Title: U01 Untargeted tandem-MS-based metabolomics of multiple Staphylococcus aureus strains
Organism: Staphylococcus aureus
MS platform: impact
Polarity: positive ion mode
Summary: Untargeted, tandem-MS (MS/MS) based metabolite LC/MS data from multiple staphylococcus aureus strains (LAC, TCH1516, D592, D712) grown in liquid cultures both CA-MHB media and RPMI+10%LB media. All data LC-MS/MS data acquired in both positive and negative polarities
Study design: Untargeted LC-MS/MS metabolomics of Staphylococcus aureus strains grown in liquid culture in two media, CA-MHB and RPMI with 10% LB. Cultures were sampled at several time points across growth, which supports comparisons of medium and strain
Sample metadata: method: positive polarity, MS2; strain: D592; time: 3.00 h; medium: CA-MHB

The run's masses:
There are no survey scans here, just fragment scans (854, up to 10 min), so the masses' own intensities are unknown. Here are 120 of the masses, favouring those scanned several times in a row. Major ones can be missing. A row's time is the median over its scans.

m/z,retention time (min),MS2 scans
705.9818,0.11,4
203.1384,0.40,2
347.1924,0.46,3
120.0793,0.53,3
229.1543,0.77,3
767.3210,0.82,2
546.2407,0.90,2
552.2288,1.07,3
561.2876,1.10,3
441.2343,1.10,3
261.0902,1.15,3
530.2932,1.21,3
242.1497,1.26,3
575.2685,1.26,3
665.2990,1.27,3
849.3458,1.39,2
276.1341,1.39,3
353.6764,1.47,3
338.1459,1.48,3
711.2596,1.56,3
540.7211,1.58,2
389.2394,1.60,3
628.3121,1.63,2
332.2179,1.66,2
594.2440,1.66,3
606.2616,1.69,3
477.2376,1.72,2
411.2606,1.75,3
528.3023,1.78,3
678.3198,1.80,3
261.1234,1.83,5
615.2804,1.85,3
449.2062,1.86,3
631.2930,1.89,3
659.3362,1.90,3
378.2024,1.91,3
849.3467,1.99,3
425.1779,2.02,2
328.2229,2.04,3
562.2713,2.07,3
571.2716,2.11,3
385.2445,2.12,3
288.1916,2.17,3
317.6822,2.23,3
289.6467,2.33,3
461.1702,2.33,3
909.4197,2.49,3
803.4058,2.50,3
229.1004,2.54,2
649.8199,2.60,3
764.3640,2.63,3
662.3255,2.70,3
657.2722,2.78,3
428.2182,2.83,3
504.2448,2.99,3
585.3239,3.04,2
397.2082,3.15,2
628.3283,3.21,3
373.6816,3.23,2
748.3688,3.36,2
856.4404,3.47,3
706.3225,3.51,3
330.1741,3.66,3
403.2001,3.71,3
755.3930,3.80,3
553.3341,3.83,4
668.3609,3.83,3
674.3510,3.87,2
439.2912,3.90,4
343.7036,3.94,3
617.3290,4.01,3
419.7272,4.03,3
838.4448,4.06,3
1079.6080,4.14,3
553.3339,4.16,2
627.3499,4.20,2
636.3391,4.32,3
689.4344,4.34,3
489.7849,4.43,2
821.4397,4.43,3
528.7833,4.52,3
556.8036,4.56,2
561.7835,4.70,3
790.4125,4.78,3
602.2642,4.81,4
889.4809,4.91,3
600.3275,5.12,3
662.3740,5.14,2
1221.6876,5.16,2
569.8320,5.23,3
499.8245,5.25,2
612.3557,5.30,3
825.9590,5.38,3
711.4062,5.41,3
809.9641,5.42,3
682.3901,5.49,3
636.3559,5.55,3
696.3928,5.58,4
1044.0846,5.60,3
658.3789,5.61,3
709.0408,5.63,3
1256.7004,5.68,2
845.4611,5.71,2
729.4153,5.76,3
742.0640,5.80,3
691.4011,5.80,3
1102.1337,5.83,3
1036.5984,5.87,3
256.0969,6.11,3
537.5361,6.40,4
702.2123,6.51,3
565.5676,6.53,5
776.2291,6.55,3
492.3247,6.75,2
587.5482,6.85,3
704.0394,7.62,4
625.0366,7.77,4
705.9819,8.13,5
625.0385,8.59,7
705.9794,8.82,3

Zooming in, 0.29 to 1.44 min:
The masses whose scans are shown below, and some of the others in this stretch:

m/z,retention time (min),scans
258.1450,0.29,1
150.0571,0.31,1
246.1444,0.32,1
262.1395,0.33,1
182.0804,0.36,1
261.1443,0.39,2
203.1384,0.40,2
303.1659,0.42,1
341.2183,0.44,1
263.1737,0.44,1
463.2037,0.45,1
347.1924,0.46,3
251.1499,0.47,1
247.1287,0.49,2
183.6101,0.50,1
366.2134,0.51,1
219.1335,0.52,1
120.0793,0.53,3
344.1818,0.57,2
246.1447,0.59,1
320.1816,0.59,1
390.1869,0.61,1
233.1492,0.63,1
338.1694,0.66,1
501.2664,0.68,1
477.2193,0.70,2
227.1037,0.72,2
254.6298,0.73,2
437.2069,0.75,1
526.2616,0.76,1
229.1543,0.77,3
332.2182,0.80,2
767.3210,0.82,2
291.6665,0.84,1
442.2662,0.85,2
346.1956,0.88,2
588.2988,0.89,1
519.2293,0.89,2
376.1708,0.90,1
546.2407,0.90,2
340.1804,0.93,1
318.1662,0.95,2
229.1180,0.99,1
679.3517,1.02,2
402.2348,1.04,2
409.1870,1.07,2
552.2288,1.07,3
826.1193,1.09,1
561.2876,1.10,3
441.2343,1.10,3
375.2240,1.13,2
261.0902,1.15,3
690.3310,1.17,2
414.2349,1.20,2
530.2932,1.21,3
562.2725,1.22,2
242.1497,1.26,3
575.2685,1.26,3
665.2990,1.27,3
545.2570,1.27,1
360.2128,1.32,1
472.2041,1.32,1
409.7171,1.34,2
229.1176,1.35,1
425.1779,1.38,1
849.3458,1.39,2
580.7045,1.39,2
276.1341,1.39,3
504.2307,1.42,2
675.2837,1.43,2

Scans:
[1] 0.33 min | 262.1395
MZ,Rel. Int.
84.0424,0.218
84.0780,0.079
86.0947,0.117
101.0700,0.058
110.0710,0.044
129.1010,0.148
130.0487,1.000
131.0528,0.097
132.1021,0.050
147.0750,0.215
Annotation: Likely formula C10H19N3O5 ([M+H]+, ion C10H20N3O5+).
Fragment ions:
- 147.0750: C5H11N2O3+
- 132.1021: C6H14NO2+
- 130.0487: C5H8NO3+
- 129.1010: C6H13N2O+
- 110.0710: C5H8N3+
- 101.0700: C4H9N2O+
- 86.0947: C5H12N+

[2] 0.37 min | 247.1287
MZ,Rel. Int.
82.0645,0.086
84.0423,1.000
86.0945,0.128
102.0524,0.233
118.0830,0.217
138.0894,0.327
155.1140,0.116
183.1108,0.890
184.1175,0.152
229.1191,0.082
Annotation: The ion is C10H19N2O5+. This scan alone may not settle the call.

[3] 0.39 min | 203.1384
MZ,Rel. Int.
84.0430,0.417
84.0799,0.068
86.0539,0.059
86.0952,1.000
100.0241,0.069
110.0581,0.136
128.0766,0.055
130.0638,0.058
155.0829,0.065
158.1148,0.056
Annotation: Likely formula C9H18N2O3 ([M+H]+, ion C9H19N2O3+).
Fragment ions:
- 110.0581: C6H8NO+
- 86.0952: C5H12N+
- 84.0799: C5H10N+
- 84.0430: C4H6NO+
Candidates for C9H18N2O3 [M+H]+, with the chance of each:
- 0.10 Leu-ala, CC(C)CC(N)C(=O)NC(C)C(=O)O
- 0.04 H-Beta-Ala-Leu-OH, CC(C)CC(NC(=O)CCN)C(=O)O
- 0.04 Ala-Ile, CCC(C)C(NC(=O)C(C)N)C(=O)O
- 0.82 something else

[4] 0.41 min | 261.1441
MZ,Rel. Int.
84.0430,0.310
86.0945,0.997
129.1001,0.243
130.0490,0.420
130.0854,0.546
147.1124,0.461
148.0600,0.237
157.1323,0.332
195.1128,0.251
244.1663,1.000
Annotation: Likely formula C11H20N2O5 ([M+H]+, ion C11H21N2O5+).
Fragment ions:
- 195.1128: C10H15N2O2+
- 157.1323: C8H17N2O+
- 148.0600: C5H10NO4+
- 147.1124: C6H15N2O2+
- 130.0854: C6H12NO2+
- 130.0490: C5H8NO3+
- 84.0430: C4H6NO+

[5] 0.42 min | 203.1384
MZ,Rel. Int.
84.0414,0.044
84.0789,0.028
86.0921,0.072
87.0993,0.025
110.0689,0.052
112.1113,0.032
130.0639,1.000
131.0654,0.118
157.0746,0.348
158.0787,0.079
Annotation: Tentative composition C9H19N2O3+. This scan alone may not settle the call.

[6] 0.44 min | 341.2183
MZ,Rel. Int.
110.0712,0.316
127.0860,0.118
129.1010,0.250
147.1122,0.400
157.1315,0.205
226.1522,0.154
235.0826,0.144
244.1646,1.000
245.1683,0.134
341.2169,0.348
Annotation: [M+H]+ of C16H28N4O4; probably prolylprolyllysine, NCCCCC(NC(=O)C1CCCN1C(=O)C1CCCN1)C(=O)O or a near isomer.
Fragment ions:
- 341.2169: C16H29N4O4+ (precursor)
- 244.1646: C11H22N3O3+ (loss of C5H7NO)
- 226.1522: C11H20N3O2+
- 157.1315: C8H17N2O+
- 147.1122: C6H15N2O2+
- 129.1010: C6H13N2O+
- 127.0860: C6H11N2O+
- 110.0712: C5H8N3+
Candidates for C16H28N4O4 [M+H]+, with the chance of each:
- 0.25 prolylprolyllysine, NCCCCC(NC(=O)C1CCCN1C(=O)C1CCCN1)C(=O)O
- 0.75 something else

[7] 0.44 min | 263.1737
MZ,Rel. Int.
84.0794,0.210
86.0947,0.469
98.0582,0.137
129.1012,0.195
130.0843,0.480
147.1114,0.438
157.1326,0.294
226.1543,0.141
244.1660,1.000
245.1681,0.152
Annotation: By mass alone: 147.1114 C6H15N2O2+, 86.0947 C5H12N+, 84.0794 C5H10N+. Possible markers: 86.0947 (leucine or isoleucine immonium), 84.0794 (lysine or pipecolate immonium). No formula scored well. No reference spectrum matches.

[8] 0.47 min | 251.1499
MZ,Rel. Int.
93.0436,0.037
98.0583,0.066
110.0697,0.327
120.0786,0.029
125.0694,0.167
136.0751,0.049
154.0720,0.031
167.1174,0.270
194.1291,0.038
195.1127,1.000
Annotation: Likely formula C12H18N4O2 ([M+H]+, ion C12H19N4O2+). Class: Carboxylic acids and derivatives.
Fragment ions:
- 195.1127: C10H15N2O2+ (loss of C2H4N2)
- 167.1174: C9H15N2O+ (loss of C3H4N2O)
- 136.0751: C8H10NO+
- 125.0694: C6H9N2O+
- 110.0697: C5H8N3+
Candidates for C12H18N4O2 [M+H]+, with the chance of each:
- 0.37 Cyclo(histidyl-leucyl), CC(C)CC1NC(=O)C(Cc2cnc[nH]2)NC1=O
- 0.63 something else

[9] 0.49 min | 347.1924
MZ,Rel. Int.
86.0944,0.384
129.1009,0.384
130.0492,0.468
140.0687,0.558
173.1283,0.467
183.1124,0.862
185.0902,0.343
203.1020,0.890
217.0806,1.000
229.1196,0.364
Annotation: Likely formula C14H26N4O6 ([M+H]+, ion C14H27N4O6+).
Fragment ions:
- 217.0806: C8H13N2O5+
- 203.1020: C8H15N2O4+
- 185.0902: C8H13N2O3+
- 183.1124: C9H15N2O2+
- 173.1283: C8H17N2O2+
- 130.0492: C5H8NO3+
- 129.1009: C6H13N2O+

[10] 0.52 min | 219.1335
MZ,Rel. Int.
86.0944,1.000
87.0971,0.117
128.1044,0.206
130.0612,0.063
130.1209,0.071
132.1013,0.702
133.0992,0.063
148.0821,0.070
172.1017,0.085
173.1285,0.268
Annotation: The ion is C9H19N2O4+. This scan alone may not settle the call.

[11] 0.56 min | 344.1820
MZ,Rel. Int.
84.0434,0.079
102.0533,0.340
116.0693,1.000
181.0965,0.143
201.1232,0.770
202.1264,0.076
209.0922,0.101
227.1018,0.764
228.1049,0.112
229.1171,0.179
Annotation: [M+H]+ of C15H25N3O6; a weak lead is Glu-Val-Pro, CC(C)C(NC(=O)C(N)CCC(=O)O)C(=O)N1CCCC1C(=O)O or something close to it.
Fragment ions:
- 229.1171: C10H17N2O4+
- 227.1018: C10H15N2O4+
- 209.0922: C10H13N2O3+
- 201.1232: C9H17N2O3+
- 181.0965: C9H13N2O2+
- 116.0693: C5H10NO2+
- 102.0533: C4H8NO2+
- 84.0434: C4H6NO+

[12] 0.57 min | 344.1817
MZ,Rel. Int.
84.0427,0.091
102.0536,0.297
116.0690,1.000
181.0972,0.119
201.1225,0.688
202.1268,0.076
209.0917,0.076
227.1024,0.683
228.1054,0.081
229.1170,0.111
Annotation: [M+H]+ of C15H25N3O6; a weak lead is Glu-Val-Pro, CC(C)C(NC(=O)C(N)CCC(=O)O)C(=O)N1CCCC1C(=O)O or something close to it. Class: Carboxylic acids and derivatives.
Fragment ions:
- 229.1170: C10H17N2O4+
- 227.1024: C10H15N2O4+
- 209.0917: C10H13N2O3+
- 201.1225: C9H17N2O3+
- 181.0972: C9H13N2O2+
- 116.0690: C5H10NO2+
- 102.0536: C4H8NO2+
- 84.0427: C4H6NO+

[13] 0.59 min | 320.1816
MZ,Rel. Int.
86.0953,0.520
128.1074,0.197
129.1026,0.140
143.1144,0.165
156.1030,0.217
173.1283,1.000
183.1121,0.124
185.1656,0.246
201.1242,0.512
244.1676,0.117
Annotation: Tentative composition C13H26N3O6+.
Fragment ions:
- 183.1121: C9H15N2O2+
- 173.1283: C8H17N2O2+
- 129.1026: C6H13N2O+
- 128.1074: C7H14NO+
- 86.0953: C5H12N+
Candidates for C13H25N3O6 [M+H]+, with the chance of each:
- 0.29 Ser-Ile-Thr, CCC(C)C(NC(=O)C(N)CO)C(=O)NC(C(=O)O)C(C)O
- 0.11 Ser-Leu-Thr, CC(C)CC(NC(=O)C(N)CO)C(=O)NC(C(=O)O)C(C)O
- 0.60 something else

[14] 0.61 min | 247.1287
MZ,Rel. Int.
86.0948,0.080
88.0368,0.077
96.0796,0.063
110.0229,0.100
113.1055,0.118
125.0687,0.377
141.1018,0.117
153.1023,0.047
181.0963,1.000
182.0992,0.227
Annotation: [M+H]+ of C10H18N2O5; a weak lead is aspartylleucine, CC(C)CC(NC(=O)C(N)CC(=O)O)C(=O)O or something close to it.
Fragment ions:
- 181.0963: C9H13N2O2+
- 153.1023: C8H13N2O+ (loss of C2H6O4)
- 141.1018: C7H13N2O+
- 113.1055: C6H13N2+
- 110.0229: C5H4NO2+
- 96.0796: C6H10N+
- 86.0948: C5H12N+

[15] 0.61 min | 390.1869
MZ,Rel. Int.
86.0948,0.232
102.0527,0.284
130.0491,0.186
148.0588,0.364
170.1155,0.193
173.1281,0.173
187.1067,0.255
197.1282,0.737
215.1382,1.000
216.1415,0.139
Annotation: [M+H]+ of C16H27N3O8; a weak lead is Glu-Leu-Glu, CC(C)CC(NC(=O)C(N)CCC(=O)O)C(=O)NC(CCC(=O)O)C(=O)O or something close to it.
Fragment ions:
- 215.1382: C10H19N2O3+
- 197.1282: C10H17N2O2+
- 187.1067: C8H15N2O3+
- 173.1281: C8H17N2O2+
- 170.1155: C9H16NO2+
- 148.0588: C5H10NO4+
- 130.0491: C5H8NO3+
- 86.0948: C5H12N+
Candidates for C16H27N3O8 [M+H]+, with the chance of each:
- 0.21 Glu-Leu-Glu, CC(C)CC(NC(=O)C(N)CCC(=O)O)C(=O)NC(CCC(=O)O)C(=O)O
- 0.79 something else

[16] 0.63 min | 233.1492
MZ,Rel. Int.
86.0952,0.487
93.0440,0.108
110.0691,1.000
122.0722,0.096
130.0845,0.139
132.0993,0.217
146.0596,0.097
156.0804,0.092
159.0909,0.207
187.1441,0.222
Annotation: The ion is C10H21N2O4+. This scan alone may not settle the call.

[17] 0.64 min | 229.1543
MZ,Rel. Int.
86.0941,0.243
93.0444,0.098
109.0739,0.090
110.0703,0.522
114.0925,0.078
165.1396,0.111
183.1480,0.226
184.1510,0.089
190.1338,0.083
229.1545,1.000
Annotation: The ion is C11H21N2O3+. This scan alone may not settle the call.

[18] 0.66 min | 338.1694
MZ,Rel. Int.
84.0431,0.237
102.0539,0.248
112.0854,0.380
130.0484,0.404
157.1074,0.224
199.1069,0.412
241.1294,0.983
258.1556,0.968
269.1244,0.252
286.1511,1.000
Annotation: By mass alone: 102.0539 C4H8NO2+. No formula scored well. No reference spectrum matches.

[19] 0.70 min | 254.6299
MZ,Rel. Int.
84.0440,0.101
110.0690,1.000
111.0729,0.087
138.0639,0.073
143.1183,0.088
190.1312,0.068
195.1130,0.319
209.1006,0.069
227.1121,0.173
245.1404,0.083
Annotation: No formula scored well. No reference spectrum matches.

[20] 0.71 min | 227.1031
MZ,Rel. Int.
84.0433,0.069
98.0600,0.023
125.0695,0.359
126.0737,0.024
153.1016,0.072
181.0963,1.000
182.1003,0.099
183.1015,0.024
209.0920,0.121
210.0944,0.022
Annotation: [M+H]+ of C10H14N2O4; a weak lead is Cyclo(Pro-Glu), O=C(O)CCC1NC(=O)C2CCCN2C1=O or something close to it.
Fragment ions:
- 209.0920: C10H13N2O3+ (loss of H2O)
- 181.0963: C9H13N2O2+ (loss of CH2O2)
- 153.1016: C8H13N2O+ (loss of C2H2O3)
- 125.0695: C6H9N2O+
- 84.0433: C4H6NO+

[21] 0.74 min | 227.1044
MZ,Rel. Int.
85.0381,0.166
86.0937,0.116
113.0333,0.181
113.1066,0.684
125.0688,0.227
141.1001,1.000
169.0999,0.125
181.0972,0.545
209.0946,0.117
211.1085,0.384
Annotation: Likely formula C10H14N2O4 ([M+H]+, ion C10H15N2O4+). This scan alone may not settle the call.
Fragment ions:
- 181.0972: C9H13N2O2+ (loss of CH2O2)
- 141.1001: C7H13N2O+ (loss of C3H2O3)
- 113.1066: C6H13N2+
- 113.0333: C4H5N2O2+
- 85.0381: C3H5N2O+
Candidates for C10H14N2O4 [M+H]+, with the chance of each:
- 0.40 Cyclo(Pro-Glu), O=C(O)CCC1NC(=O)C2CCCN2C1=O
- 0.60 something else

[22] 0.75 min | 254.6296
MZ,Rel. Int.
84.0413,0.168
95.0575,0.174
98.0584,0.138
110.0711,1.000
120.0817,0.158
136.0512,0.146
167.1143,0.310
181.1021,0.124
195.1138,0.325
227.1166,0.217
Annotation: No formula scored well. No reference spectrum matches.

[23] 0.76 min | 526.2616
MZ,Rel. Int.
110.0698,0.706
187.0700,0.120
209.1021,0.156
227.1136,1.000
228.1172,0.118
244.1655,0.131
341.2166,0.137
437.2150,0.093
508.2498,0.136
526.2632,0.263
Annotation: [M+H]+ of C22H35N7O8; a weak lead is CC(C)CC(NC(=O)CNC(=O)C(N)CCC(=O)O)C(=O)NC(Cc1cnc[nH]1)C(=O)NC(C)C(=O)O or something close to it. Class: Polypeptides.
Fragment ions:
- 526.2632: C22H36N7O8+ (precursor)
- 508.2498: C22H34N7O7+ (loss of H2O)
- 244.1655: C11H22N3O3+
- 227.1136: C9H15N4O3+
- 187.0700: C7H11N2O4+
- 110.0698: C5H8N3+
Candidates for C22H35N7O8 [M+H]+, with the chance of each:
- 0.24 CC(C)CC(NC(=O)CNC(=O)C(N)CCC(=O)O)C(=O)NC(Cc1cnc[nH]1)C(=O)NC(C)C(=O)O
- 0.03 CCC(C)C(NC(=O)CNC(=O)C(N)CCC(=O)O)C(=O)NC(Cc1cnc[nH]1)C(=O)NC(C)C(=O)O (in silico)
- 0.73 something else

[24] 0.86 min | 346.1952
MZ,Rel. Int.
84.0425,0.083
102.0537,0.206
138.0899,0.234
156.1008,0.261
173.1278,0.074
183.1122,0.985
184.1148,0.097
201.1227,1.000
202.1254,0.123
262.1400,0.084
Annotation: Likely formula C15H27N3O6 ([M+H]+, ion C15H28N3O6+).
Fragment ions:
- 201.1227: C9H17N2O3+
- 183.1122: C9H15N2O2+
- 173.1278: C8H17N2O2+
- 156.1008: C8H14NO2+
- 138.0899: C8H12NO+
- 102.0537: C4H8NO2+
Candidates for C15H27N3O6 [M+H]+, with the chance of each:
- 0.47 Glu-Val-Val, CC(C)C(NC(=O)C(NC(=O)C(N)CCC(=O)O)C(C)C)C(=O)O
- 0.53 something else

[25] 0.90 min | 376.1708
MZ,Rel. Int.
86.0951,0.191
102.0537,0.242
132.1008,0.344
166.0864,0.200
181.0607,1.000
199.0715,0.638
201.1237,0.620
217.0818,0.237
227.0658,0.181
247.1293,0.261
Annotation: [M+H]+ of C15H25N3O8; a weak lead is Glu-Asp-Leu, CC(C)CC(NC(=O)C(CC(=O)O)NC(=O)C(N)CCC(=O)O)C(=O)O or something close to it.
Fragment ions:
- 247.1293: C10H19N2O5+
- 227.0658: C9H11N2O5+
- 217.0818: C8H13N2O5+
- 201.1237: C9H17N2O3+
- 199.0715: C8H11N2O4+
- 181.0607: C8H9N2O3+
- 166.0864: C9H12NO2+
- 132.1008: C6H14NO2+
- 102.0537: C4H8NO2+
- 86.0951: C5H12N+
Candidates for C15H25N3O8 [M+H]+, with the chance of each:
- 0.18 Glu-Asp-Leu, CC(C)CC(NC(=O)C(CC(=O)O)NC(=O)C(N)CCC(=O)O)C(=O)O
- 0.08 Glu-Asp-Ile, CCC(C)C(NC(=O)C(CC(=O)O)NC(=O)C(N)CCC(=O)O)C(=O)O
- 0.74 something else

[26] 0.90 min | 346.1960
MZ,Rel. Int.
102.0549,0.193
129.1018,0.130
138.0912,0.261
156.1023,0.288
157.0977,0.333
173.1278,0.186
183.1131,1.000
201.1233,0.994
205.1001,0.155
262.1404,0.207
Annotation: Likely formula C15H27N3O6 ([M+H]+, ion C15H28N3O6+).
Fragment ions:
- 201.1233: C9H17N2O3+
- 183.1131: C9H15N2O2+
- 173.1278: C8H17N2O2+
- 157.0977: C7H13N2O2+
- 156.1023: C8H14NO2+
- 138.0912: C8H12NO+
- 129.1018: C6H13N2O+
- 102.0549: C4H8NO2+
Candidates for C15H27N3O6 [M+H]+, with the chance of each:
- 0.47 Glu-Val-Val, CC(C)C(NC(=O)C(NC(=O)C(N)CCC(=O)O)C(C)C)C(=O)O
- 0.53 something else

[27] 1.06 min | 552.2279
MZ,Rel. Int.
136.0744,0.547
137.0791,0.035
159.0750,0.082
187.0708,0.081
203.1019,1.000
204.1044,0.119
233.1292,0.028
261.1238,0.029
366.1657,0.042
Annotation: [M+H]+ of C24H33N5O10; a weak lead is CC(NC(=O)C(N)CC(=O)O)C(=O)NC(Cc1ccc(O)cc1)C(=O)N1CCCC1C(=O)NC(CO)C(=O)O or something close to it.
Fragment ions:
- 203.1019: C8H15N2O4+
- 187.0708: C7H11N2O4+
- 159.0750: C6H11N2O3+
- 136.0744: C8H10NO+

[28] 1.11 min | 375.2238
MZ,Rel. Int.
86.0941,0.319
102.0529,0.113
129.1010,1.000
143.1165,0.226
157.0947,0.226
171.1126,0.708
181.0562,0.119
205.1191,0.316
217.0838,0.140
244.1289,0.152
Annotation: Likely formula C16H30N4O6 ([M+H]+, ion C16H31N4O6+).
Fragment ions:
- 244.1289: C10H18N3O4+
- 217.0838: C13H13O3+
- 171.1126: C8H15N2O2+
- 143.1165: C7H15N2O+
- 129.1010: C6H13N2O+

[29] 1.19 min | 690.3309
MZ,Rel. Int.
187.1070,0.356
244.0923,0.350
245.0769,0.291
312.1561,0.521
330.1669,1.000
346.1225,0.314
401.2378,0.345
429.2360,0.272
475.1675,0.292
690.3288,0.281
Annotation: Likely formula C28H47N7O13 ([M+H]+, ion C28H48N7O13+).
Fragment ions:
- 690.3288: C28H48N7O13+ (precursor)
- 475.1675: C18H27N4O11+
- 187.1070: C8H15N2O3+

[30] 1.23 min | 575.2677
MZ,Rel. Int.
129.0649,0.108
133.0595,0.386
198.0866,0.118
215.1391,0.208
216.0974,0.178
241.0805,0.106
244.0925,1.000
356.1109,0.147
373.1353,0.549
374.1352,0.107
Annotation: Tentative composition C23H39N6O11+.
Fragment ions:
- 373.1353: C14H21N4O8+
- 244.0925: C9H14N3O5+
- 216.0974: C8H14N3O4+
- 215.1391: C10H19N2O3+
- 198.0866: C8H12N3O3+
- 133.0595: C4H9N2O3+
- 129.0649: C5H9N2O2+

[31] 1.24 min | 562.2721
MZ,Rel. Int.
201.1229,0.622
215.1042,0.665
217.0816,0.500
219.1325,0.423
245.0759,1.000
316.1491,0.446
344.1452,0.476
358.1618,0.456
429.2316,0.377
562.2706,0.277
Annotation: Likely formula C23H39N5O11 ([M+H]+, ion C23H40N5O11+).
Fragment ions:
- 562.2706: C23H40N5O11+ (precursor)
- 344.1452: C14H22N3O7+
- 316.1491: C13H22N3O6+
- 245.0759: C9H13N2O6+
- 219.1325: C9H19N2O4+
- 217.0816: C8H13N2O5+
- 201.1229: C9H17N2O3+

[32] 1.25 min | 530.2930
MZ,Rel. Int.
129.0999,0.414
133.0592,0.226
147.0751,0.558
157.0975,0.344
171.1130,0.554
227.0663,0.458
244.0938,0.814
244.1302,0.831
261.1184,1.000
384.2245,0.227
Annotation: Likely formula C22H39N7O8 ([M+H]+, ion C22H40N7O8+).
Fragment ions:
- 261.1184: C9H17N4O5+
- 171.1130: C8H15N2O2+
- 157.0975: C7H13N2O2+
- 147.0751: C5H11N2O3+
- 133.0592: C4H9N2O3+
Candidates for C22H39N7O8 [M+H]+, with the chance of each:
- 0.10 CCC(C)C(N)C(=O)NCC(=O)NC(C(=O)NC(CC(N)=O)C(=O)NC(CCC(N)=O)C(=O)O)C(C)C
- 0.90 something else

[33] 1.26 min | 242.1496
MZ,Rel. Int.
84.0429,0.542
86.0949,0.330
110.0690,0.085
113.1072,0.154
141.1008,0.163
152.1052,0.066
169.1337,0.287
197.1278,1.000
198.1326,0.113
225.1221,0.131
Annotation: [M+H]+ of C11H19N3O3; a weak lead is CC(C)CC1NC(=O)C(CCC(N)=O)NC1=O or something close to it. Class: Carboxylic acids and derivatives.
Fragment ions:
- 225.1221: C11H17N2O3+ (loss of NH3)
- 197.1278: C10H17N2O2+ (loss of CH3NO)
- 169.1337: C9H17N2O+ (loss of C2H3NO2)
- 152.1052: C9H14NO+ (loss of C2H6N2O2)
- 141.1008: C7H13N2O+
- 113.1072: C6H13N2+
- 86.0949: C5H12N+
- 84.0429: C4H6NO+

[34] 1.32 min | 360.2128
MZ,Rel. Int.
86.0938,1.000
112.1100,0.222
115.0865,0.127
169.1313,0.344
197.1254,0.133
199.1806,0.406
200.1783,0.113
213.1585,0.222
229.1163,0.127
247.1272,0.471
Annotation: Likely formula C16H29N3O6 ([M+H]+, ion C16H30N3O6+).
Fragment ions:
- 247.1272: C10H19N2O5+
- 229.1163: C10H17N2O4+
- 213.1585: C11H21N2O2+
- 199.1806: C11H23N2O+
- 169.1313: C9H17N2O+
- 115.0865: C5H11N2O+
Candidates for C16H29N3O6 [M+H]+, with the chance of each:
- 0.14 Leu-Leu-Asp, CC(C)CC(N)C(=O)NC(CC(C)C)C(=O)NC(CC(=O)O)C(=O)O
- 0.08 Leu-Ile-Asp, CCC(C)C(NC(=O)C(N)CC(C)C)C(=O)NC(CC(=O)O)C(=O)O
- 0.07 Leu-Asp-Leu, CC(C)CC(N)C(=O)NC(CC(=O)O)C(=O)NC(CC(C)C)C(=O)O
- 0.06 Ile-Leu-Asp, CCC(C)C(N)C(=O)NC(CC(C)C)C(=O)NC(CC(=O)O)C(=O)O
- 0.06 Leu-Glu-Val, CC(C)CC(N)C(=O)NC(CCC(=O)O)C(=O)NC(C(=O)O)C(C)C
- 0.59 something else

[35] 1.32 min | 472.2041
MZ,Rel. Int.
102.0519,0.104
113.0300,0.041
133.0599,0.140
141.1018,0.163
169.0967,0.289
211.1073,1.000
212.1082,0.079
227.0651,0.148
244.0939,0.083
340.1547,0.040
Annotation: Tentative composition C19H30N5O9+.
Fragment ions:
- 227.0651: C9H11N2O5+
- 211.1073: C10H15N2O3+
- 169.0967: C8H13N2O2+
- 141.1018: C7H13N2O+
- 133.0599: C4H9N2O3+

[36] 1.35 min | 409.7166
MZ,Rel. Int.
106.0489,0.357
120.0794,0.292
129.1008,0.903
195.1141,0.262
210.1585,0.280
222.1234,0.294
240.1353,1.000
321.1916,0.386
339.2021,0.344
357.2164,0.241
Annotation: By mass alone: 106.0489 C3H8NO3+. No formula scored well. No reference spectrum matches.

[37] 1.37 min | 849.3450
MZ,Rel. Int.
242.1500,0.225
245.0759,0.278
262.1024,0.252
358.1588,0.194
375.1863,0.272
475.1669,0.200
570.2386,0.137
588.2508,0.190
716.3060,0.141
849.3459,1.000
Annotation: Tentative composition C33H53N8O18+.

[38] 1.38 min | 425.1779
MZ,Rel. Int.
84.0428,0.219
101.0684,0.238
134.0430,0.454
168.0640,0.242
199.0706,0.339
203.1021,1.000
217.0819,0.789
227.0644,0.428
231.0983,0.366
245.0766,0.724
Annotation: No formula scored well. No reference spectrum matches.

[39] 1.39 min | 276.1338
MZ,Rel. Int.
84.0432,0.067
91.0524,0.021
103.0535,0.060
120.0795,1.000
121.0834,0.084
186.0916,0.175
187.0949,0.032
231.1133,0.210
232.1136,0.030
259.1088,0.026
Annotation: [M+H]+ of C14H17N3O3; a weak lead is Cyclo(S-Phe-S-Gln), NC(=O)CCC1NC(=O)C(Cc2ccccc2)NC1=O or something close to it.
Fragment ions:
- 231.1133: C13H15N2O2+ (loss of CH3NO)
- 186.0916: C12H12NO+ (loss of C2H6N2O2)
- 120.0795: C8H10N+
- 103.0535: C8H7+
- 84.0432: C4H6NO+

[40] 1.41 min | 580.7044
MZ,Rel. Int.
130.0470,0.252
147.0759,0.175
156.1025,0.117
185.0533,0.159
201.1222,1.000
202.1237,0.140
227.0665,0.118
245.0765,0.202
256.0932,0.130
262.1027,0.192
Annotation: By mass alone: 156.1025 C8H14NO2+. No formula scored well. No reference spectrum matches.

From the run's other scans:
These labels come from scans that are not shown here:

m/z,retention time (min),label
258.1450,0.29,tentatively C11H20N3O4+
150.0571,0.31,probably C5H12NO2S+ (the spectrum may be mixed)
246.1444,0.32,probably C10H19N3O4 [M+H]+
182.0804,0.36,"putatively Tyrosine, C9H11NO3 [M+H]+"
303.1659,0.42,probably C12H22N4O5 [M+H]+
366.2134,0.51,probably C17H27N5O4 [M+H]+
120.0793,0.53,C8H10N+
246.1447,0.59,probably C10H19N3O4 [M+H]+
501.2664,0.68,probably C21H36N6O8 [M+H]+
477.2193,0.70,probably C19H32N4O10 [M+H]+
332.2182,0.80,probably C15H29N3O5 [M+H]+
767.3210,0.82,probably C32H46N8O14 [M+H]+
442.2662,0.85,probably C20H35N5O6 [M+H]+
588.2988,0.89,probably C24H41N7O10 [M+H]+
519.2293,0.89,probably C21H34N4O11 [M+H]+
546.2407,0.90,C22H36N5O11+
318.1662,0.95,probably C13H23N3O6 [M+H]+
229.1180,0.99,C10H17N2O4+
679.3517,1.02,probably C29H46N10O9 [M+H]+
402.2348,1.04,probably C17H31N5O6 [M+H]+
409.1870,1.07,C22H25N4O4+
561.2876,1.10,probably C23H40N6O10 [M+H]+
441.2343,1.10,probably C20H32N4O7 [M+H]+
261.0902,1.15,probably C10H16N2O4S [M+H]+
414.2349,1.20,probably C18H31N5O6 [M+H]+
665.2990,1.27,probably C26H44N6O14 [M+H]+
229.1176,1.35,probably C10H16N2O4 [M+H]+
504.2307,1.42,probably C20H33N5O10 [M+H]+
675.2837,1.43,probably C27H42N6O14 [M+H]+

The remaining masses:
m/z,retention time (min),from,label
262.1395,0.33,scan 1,probably C10H19N3O5 [M+H]+
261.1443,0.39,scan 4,probably C11H20N2O5 [M+H]+
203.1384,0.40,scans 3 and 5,probably C9H18N2O3 [M+H]+
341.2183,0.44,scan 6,"likely prolylprolyllysine or an isomer, C16H28N4O4 [M+H]+"
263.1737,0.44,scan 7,unknown
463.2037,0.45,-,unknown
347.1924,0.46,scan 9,probably C14H26N4O6 [M+H]+
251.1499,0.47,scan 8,probably C12H18N4O2 [M+H]+
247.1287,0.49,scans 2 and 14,"tentatively aspartylleucine or an isomer, C10H18N2O5 [M+H]+"
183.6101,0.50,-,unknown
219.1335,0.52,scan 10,probably C9H19N2O4+
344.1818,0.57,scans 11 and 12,"tentatively Glu-Val-Pro or an isomer, C15H25N3O6 [M+H]+"
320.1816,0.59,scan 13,tentatively C13H26N3O6+
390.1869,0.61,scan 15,"tentatively Glu-Leu-Glu or an isomer, C16H27N3O8 [M+H]+"
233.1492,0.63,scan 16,probably C10H21N2O4+
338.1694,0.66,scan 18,unknown
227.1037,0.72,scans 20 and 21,"tentatively Cyclo(Pro-Glu) or an isomer, C10H14N2O4 [M+H]+"
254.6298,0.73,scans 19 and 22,unknown
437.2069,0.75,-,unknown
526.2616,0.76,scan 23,"tentatively CC(C)CC(NC(=O)CNC(=O)C(N)CCC(=O)O)C(=O)NC(Cc1cnc[nH]1)C(=O)NC(C)C(=O)O or an isomer, C22H35N7O8 [M+H]+"
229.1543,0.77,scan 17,probably C11H21N2O3+
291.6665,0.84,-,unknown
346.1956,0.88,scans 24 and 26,probably C15H27N3O6 [M+H]+
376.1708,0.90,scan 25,"tentatively Glu-Asp-Leu or an isomer, C15H25N3O8 [M+H]+"
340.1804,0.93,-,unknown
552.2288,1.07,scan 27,"tentatively CC(NC(=O)C(N)CC(=O)O)C(=O)NC(Cc1ccc(O)cc1)C(=O)N1CCCC1C(=O)NC(CO)C(=O)O or an isomer, C24H33N5O10 [M+H]+"
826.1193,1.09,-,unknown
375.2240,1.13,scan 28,probably C16H30N4O6 [M+H]+
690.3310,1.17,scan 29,probably C28H47N7O13 [M+H]+
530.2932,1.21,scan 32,probably C22H39N7O8 [M+H]+
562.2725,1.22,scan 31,probably C23H39N5O11 [M+H]+
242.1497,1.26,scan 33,"tentatively CC(C)CC1NC(=O)C(CCC(N)=O)NC1=O or an isomer, C11H19N3O3 [M+H]+"
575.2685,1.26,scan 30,tentatively C23H39N6O11+
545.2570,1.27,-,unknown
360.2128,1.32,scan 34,probably C16H29N3O6 [M+H]+
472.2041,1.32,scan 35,tentatively C19H30N5O9+
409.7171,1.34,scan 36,unknown
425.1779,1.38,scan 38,unknown
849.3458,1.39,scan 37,tentatively C33H53N8O18+
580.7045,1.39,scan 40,unknown
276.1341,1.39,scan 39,"tentatively Cyclo(S-Phe-S-Gln) or an isomer, C14H17N3O3 [M+H]+"